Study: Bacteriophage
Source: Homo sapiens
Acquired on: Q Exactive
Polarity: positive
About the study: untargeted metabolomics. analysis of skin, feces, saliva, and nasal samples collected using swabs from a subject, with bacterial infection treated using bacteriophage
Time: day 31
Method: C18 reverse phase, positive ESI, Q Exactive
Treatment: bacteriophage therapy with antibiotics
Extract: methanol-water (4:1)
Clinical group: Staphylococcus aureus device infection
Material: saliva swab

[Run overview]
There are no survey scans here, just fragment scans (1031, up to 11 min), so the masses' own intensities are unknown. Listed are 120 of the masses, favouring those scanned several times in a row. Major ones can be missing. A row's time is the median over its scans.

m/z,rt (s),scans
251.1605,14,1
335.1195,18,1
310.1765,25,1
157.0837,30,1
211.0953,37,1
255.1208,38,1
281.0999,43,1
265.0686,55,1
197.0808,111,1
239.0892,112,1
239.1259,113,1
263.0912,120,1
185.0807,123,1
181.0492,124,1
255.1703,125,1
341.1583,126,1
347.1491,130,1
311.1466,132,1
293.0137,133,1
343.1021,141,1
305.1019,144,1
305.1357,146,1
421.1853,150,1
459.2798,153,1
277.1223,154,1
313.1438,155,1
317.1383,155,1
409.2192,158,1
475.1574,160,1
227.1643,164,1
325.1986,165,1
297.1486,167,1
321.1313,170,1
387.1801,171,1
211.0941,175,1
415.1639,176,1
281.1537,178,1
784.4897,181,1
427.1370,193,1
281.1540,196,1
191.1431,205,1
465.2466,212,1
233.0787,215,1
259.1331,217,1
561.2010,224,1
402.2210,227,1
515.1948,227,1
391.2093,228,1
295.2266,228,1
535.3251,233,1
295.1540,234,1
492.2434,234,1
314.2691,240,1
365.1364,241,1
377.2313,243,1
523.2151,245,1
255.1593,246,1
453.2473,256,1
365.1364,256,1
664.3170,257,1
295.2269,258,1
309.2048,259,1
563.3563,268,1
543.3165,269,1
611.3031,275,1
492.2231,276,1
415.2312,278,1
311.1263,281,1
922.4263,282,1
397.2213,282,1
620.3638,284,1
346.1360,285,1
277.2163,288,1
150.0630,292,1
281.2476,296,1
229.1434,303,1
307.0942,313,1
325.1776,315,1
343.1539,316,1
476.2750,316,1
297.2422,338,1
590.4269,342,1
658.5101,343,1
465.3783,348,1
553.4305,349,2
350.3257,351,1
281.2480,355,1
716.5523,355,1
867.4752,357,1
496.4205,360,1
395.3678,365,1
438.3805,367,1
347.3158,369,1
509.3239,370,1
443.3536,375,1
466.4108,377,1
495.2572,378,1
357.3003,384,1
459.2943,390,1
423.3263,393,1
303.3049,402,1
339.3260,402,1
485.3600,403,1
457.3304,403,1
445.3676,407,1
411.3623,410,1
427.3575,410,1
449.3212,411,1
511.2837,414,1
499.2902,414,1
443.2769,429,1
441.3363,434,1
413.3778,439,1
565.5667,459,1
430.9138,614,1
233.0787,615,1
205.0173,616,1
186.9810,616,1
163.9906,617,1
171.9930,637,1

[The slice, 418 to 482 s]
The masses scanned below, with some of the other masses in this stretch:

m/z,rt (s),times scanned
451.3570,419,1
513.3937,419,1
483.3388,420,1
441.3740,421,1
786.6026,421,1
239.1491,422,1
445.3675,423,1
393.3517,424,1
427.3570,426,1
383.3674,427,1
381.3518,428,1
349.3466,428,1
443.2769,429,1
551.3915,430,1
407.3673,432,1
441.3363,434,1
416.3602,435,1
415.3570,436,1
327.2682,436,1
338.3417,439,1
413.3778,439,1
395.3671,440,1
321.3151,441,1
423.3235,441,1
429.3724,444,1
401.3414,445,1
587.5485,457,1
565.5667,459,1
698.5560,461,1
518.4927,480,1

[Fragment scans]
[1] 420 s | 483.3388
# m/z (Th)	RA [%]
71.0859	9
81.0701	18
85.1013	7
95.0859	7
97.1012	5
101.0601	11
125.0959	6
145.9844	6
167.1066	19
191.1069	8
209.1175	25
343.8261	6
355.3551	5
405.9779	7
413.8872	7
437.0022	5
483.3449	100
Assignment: Small ions: 125.0959 C8H13O+, 101.0601 C5H9O2+, 97.1012 C7H13+, 95.0859 C7H11+, 85.1013 C6H13+, 81.0701 C6H9+, 71.0859 C5H11+.

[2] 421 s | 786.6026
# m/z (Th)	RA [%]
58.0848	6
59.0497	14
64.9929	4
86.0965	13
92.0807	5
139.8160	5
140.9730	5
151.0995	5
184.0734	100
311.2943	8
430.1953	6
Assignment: PC 36:2, C44H84NO8P, [M+H]+; phosphatidylcholine by its class-specific fragments. Sum composition; the individual chains are not resolved.
Peaks:
- 59.0497: C3H7O+
- 86.0965: C5H12N+
- 184.0734: C5H15NO4P+
- 311.2943: C20H39O2+

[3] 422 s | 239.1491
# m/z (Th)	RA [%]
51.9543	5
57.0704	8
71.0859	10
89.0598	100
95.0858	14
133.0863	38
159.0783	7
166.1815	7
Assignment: Likely pentaethylene glycol, OCCOCCOCCOCCOCCO or a close isomer (C10H22O6, [M+H]+). Class: Organooxygen compounds.
Chance of each structure for C10H22O6 [M+H]+:
- pentaethylene glycol, OCCOCCOCCOCCOCCO (44%)
- something else (56%)
Peaks:
- 57.0704: C4H9+
- 71.0859: C5H11+
- 89.0598: C4H9O2+
- 95.0858: C7H11+
- 133.0863: C6H13O3+

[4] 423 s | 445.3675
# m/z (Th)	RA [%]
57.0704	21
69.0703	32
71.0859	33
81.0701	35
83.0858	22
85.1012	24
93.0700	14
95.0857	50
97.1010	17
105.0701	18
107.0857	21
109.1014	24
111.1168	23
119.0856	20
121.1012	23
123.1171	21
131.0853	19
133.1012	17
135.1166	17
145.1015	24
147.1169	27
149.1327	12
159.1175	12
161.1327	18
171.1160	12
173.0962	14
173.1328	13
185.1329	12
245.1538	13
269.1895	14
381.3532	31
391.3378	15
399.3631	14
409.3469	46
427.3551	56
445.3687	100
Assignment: Likely formula C29H48O3 ([M+H]+, ion C29H49O3+).
Peaks:
- 57.0704: C4H9+
- 69.0703: C5H9+
- 71.0859: C5H11+
- 81.0701: C6H9+
- 83.0858: C6H11+
- 85.1012: C6H13+
- 93.0700: C7H9+
- 95.0857: C7H11+
- 97.1010: C7H13+
- 105.0701: C8H9+
- 107.0857: C8H11+
- 109.1014: C8H13+
- 111.1168: C8H15+
- 119.0856: C9H11+
- 121.1012: C9H13+
- 123.1171: C9H15+
- 131.0853: C10H11+
- 133.1012: C10H13+
- 135.1166: C10H15+
- 145.1015: C11H13+
- 147.1169: C11H15+
- 149.1327: C11H17+
- 159.1175: C12H15+
- 161.1327: C12H17+
- 173.0962: C12H13O+
- 173.1328: C13H17+
- 185.1329: C14H17+
- 245.1538: C16H21O2+
- 381.3532: C28H45+
- 399.3631: C28H47O+
- 409.3469: C29H45O+
- 445.3687: C29H49O3+ (precursor)

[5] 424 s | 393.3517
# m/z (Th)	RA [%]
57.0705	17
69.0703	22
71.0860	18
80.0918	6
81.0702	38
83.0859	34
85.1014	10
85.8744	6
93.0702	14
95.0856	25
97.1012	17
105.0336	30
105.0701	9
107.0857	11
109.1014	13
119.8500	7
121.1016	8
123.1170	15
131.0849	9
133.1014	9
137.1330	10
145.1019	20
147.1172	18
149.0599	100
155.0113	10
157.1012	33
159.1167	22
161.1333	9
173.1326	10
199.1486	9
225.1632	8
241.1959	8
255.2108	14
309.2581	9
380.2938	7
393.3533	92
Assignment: Best ion formula, uncertain: C29H45+. This ion alone may not settle the call.
Peaks:
- 57.0705: C4H9+
- 69.0703: C5H9+
- 71.0860: C5H11+
- 81.0702: C6H9+
- 83.0859: C6H11+
- 85.1014: C6H13+
- 93.0702: C7H9+
- 95.0856: C7H11+
- 97.1012: C7H13+
- 105.0701: C8H9+
- 107.0857: C8H11+
- 109.1014: C8H13+
- 121.1016: C9H13+
- 123.1170: C9H15+
- 131.0849: C10H11+
- 133.1014: C10H13+
- 137.1330: C10H17+
- 145.1019: C11H13+
- 147.1172: C11H15+
- 157.1012: C12H13+
- 159.1167: C12H15+
- 161.1333: C12H17+
- 173.1326: C13H17+
- 199.1486: C15H19+
- 225.1632: C17H21+
- 241.1959: C18H25+
- 255.2108: C19H27+
- 309.2581: C23H33+
- 393.3533: C29H45+ (precursor)

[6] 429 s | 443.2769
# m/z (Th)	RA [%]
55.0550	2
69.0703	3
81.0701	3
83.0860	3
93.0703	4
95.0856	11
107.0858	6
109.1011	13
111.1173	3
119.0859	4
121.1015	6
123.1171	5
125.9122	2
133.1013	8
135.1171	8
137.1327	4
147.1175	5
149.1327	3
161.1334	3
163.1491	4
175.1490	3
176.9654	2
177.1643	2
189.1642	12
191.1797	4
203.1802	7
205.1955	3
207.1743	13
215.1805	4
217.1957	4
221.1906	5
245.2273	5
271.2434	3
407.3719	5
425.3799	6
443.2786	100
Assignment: Best ion formula, uncertain: C25H40NaO5+.
Peaks:
- 55.0550: C4H7+
- 69.0703: C5H9+
- 81.0701: C6H9+
- 83.0860: C6H11+
- 93.0703: C7H9+
- 95.0856: C7H11+
- 107.0858: C8H11+
- 109.1011: C8H13+
- 111.1173: C8H15+
- 119.0859: C9H11+
- 121.1015: C9H13+
- 123.1171: C9H15+
- 133.1013: C10H13+
- 135.1171: C10H15+
- 137.1327: C10H17+
- 147.1175: C11H15+
- 149.1327: C11H17+
- 161.1334: C12H17+
- 163.1491: C12H19+
- 175.1490: C13H19+
- 177.1643: C13H21+
- 189.1642: C14H21+
- 191.1797: C14H23+
- 203.1802: C15H23+
- 205.1955: C15H25+
- 207.1743: C14H23O+
- 215.1805: C16H23+
- 217.1957: C16H25+
- 221.1906: C15H25O+
- 245.2273: C18H29+
- 443.2786: C25H40NaO5+ (precursor)

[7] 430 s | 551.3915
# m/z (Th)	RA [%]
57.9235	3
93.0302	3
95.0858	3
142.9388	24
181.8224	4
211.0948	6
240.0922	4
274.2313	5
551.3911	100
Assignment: The ion is C30H56NaO7+. This scan alone may not settle the call.

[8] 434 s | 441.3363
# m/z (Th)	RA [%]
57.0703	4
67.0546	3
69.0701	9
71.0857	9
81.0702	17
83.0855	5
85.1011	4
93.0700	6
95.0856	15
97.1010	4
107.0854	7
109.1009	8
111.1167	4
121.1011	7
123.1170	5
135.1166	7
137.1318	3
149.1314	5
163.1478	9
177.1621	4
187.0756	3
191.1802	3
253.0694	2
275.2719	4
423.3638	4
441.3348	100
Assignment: Best ion formula, uncertain: C29H45O3+. This scan alone may not settle the call.
Peaks:
- 57.0703: C4H9+
- 67.0546: C5H7+
- 69.0701: C5H9+
- 71.0857: C5H11+
- 81.0702: C6H9+
- 83.0855: C6H11+
- 85.1011: C6H13+
- 93.0700: C7H9+
- 95.0856: C7H11+
- 97.1010: C7H13+
- 107.0854: C8H11+
- 109.1009: C8H13+
- 111.1167: C8H15+
- 121.1011: C9H13+
- 123.1170: C9H15+
- 135.1166: C10H15+
- 137.1318: C10H17+
- 163.1478: C12H19+
- 187.0756: C12H11O2+
- 191.1802: C14H23+
- 441.3348: C29H45O3+ (precursor)

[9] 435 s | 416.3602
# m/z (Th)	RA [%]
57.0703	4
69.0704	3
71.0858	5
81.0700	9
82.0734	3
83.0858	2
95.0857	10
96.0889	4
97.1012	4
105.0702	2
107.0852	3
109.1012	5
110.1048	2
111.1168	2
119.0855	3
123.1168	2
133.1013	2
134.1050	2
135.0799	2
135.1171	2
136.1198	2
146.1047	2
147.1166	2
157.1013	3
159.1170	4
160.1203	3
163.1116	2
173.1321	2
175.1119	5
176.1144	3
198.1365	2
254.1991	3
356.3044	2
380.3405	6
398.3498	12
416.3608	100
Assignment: The ion is C28H47O2+. The selected precursor is its M+1 isotope peak.

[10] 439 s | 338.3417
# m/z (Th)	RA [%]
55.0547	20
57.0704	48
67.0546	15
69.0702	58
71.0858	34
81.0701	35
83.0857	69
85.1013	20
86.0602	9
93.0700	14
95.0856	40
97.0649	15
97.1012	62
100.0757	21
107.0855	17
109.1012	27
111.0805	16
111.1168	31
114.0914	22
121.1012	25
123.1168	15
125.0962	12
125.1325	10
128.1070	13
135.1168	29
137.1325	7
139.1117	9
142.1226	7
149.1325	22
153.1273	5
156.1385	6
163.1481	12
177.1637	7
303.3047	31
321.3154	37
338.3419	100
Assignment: Likely formula C22H43NO ([M+H]+, ion C22H44NO+). Class: Fatty Acyls.
Peaks:
- 55.0547: C4H7+
- 57.0704: C4H9+
- 67.0546: C5H7+
- 69.0702: C5H9+
- 71.0858: C5H11+
- 81.0701: C6H9+
- 83.0857: C6H11+
- 85.1013: C6H13+
- 86.0602: C4H8NO+
- 93.0700: C7H9+
- 95.0856: C7H11+
- 97.0649: C6H9O+
- 97.1012: C7H13+
- 100.0757: C5H10NO+
- 107.0855: C8H11+
- 109.1012: C8H13+
- 111.0805: C7H11O+
- 111.1168: C8H15+
- 114.0914: C6H12NO+
- 121.1012: C9H13+
- 123.1168: C9H15+
- 125.0962: C8H13O+
- 125.1325: C9H17+
- 128.1070: C7H14NO+
- 135.1168: C10H15+
- 137.1325: C10H17+
- 139.1117: C9H15O+
- 142.1226: C8H16NO+
- 149.1325: C11H17+
- 153.1273: C10H17O+
- 156.1385: C9H18NO+
- 163.1481: C12H19+
- 177.1637: C13H21+
- 303.3047: C22H39+
- 321.3154: C22H41O+
- 338.3419: C22H44NO+ (precursor)

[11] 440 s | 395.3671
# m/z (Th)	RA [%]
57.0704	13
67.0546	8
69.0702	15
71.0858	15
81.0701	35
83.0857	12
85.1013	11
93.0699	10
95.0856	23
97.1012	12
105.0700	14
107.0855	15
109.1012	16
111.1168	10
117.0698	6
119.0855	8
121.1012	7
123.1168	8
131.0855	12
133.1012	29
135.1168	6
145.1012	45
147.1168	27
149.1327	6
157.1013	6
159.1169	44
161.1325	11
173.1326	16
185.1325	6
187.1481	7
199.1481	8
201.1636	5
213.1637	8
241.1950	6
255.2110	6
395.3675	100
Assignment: Likely formula C29H50O2 ([M+H-2H2O]+, ion C29H47+). Class: Steroids and steroid derivatives.
Peaks:
- 57.0704: C4H9+
- 67.0546: C5H7+
- 69.0702: C5H9+
- 71.0858: C5H11+
- 81.0701: C6H9+
- 83.0857: C6H11+
- 85.1013: C6H13+
- 93.0699: C7H9+
- 95.0856: C7H11+
- 97.1012: C7H13+
- 105.0700: C8H9+
- 107.0855: C8H11+
- 109.1012: C8H13+
- 111.1168: C8H15+
- 117.0698: C9H9+
- 119.0855: C9H11+
- 121.1012: C9H13+
- 123.1168: C9H15+
- 131.0855: C10H11+
- 133.1012: C10H13+
- 135.1168: C10H15+
- 145.1012: C11H13+
- 147.1168: C11H15+
- 149.1327: C11H17+
- 157.1013: C12H13+
- 159.1169: C12H15+
- 161.1325: C12H17+
- 173.1326: C13H17+
- 185.1325: C14H17+
- 187.1481: C14H19+
- 199.1481: C15H19+
- 201.1636: C15H21+
- 213.1637: C16H21+
- 241.1950: C18H25+
- 255.2110: C19H27+
- 395.3675: C29H47+ (precursor)

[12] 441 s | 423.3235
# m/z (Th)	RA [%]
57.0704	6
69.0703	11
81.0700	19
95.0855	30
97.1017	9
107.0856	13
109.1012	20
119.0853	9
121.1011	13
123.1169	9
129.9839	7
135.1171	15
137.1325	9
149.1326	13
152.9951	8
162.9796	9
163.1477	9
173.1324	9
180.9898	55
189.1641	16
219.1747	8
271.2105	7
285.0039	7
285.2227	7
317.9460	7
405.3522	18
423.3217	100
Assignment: Likely formula C27H44O2 ([M+Na]+, ion C27H44NaO2+). This scan alone may not settle the call.
Chance of each structure for C27H44O2 [M+Na]+:
- alfacalcidol, C=C1C(=CC=C2CCCC3(C)C2CCC3C(C)CCCC(C)C)CC(O)CC1O (7%)
- Calcidiol, C=C1CCC(O)CC1=CC=C1CCCC2(C)C1CCC2C(C)CCCC(C)(C)O (6%)
- CC(=O)C1(C)CCC2C(C)(CCC3(C)C4CC(C)(C)CCC4(C)CCC23C)C1=O (5%)
- 24-oxocholesterol (LMST01010133), CC(C)C(=O)CCC(C)C1CCC2C3CC=C4CC(O)CCC4(C)C3CCC12C (4%)
- 7-alpha-hydroxy-4-cholesten-3-one, CC(C)CCCC(C)C1CCC2C3C(O)CC4=CC(=O)CCC4(C)C3CCC12C (3%)
- something else (75%)
Peaks:
- 57.0704: C4H9+
- 69.0703: C5H9+
- 81.0700: C6H9+
- 95.0855: C7H11+
- 97.1017: C7H13+
- 107.0856: C8H11+
- 109.1012: C8H13+
- 119.0853: C9H11+
- 121.1011: C9H13+
- 123.1169: C9H15+
- 135.1171: C10H15+
- 137.1325: C10H17+
- 149.1326: C11H17+
- 163.1477: C12H19+
- 173.1324: C13H17+
- 189.1641: C14H21+
- 219.1747: C15H23O+
- 423.3217: C27H44NaO2+ (precursor)

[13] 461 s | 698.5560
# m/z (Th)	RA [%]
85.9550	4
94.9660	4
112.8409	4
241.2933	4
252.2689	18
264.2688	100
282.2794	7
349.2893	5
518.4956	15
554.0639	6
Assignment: Level 3: HexCer 18:1;O2/16:1 | C40H75NO8 | [M+H]+. Double-bond positions are not determined.
Peaks:
- 252.2689: C17H34N+
- 264.2688: C18H34N+
- 282.2794: C18H36NO+
- 349.2893: C26H37+

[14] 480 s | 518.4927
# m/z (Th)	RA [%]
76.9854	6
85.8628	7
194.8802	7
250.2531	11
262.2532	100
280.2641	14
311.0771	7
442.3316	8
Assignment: Likely formula C34H65NO3 ([M+H-H2O]+, ion C34H64NO2+). Class: Sphingolipids.
Peaks:
- 250.2531: C17H32N+
- 262.2532: C18H32N+
- 280.2641: C18H34NO+

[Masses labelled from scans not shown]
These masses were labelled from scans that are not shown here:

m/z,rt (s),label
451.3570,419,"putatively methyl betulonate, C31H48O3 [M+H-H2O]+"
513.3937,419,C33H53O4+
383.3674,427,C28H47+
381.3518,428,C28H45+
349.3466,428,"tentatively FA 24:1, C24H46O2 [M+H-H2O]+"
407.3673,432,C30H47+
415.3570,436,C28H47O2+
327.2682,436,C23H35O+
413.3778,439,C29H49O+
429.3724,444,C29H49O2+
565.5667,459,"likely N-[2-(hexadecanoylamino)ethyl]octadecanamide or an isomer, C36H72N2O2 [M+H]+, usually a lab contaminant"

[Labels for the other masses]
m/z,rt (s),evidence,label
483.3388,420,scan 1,unassigned
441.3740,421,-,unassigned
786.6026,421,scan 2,"PC 36:2, C44H84NO8P [M+H]+"
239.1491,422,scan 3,"likely pentaethylene glycol or an isomer, C10H22O6 [M+H]+, usually a lab contaminant"
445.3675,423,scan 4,probably C29H48O3 [M+H]+
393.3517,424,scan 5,tentatively C29H45+
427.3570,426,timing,probably [M+H-H2O]+ of the molecule that gives 445.3675 (C29H48O3)
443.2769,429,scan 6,tentatively C25H40NaO5+
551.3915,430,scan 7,probably C30H56NaO7+
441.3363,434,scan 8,tentatively C29H45O3+
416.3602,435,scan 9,perhaps an isotope peak of C28H47O2+
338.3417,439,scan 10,probably C22H43NO [M+H]+
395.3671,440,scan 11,probably C29H50O2 [M+H-2H2O]+
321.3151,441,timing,probably [M+H-NH3]+ of the molecule that gives 338.3417 (C22H43NO)
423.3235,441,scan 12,probably C27H44O2 [M+Na]+
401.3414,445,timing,probably [M+H]+ of the molecule that gives 423.3235 (C27H44O2)
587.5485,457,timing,"probably [M+Na]+ of the molecule that gives 565.5667 (likely N-[2-(hexadecanoylamino)ethyl]octadecanamide or an isomer), usually a lab contaminant"
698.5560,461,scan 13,"HexCer 18:1;O2/16:1, C40H75NO8 [M+H]+"
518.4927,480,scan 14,probably C34H65NO3 [M+H-H2O]+

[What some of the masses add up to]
- At 423 s, 2 masses probably come from one molecule, C29H48O3: 445.3675 [M+H]+ and 427.3570 [M+H-H2O]+.
- At 439 s, 2 masses probably come from one molecule, C22H43NO: 338.3417 [M+H]+ and 321.3151 [M+H-NH3]+.
- At 441 s, 2 masses probably come from one molecule, C27H44O2: 423.3235 [M+Na]+ and 401.3414 [M+H]+.
- At 459 s, 2 masses probably come from one molecule, likely N-[2-(hexadecanoylamino)ethyl]octadecanamide or an isomer (C36H72N2O2), usually a lab contaminant: 565.5667 [M+H]+ and 587.5485 [M+Na]+.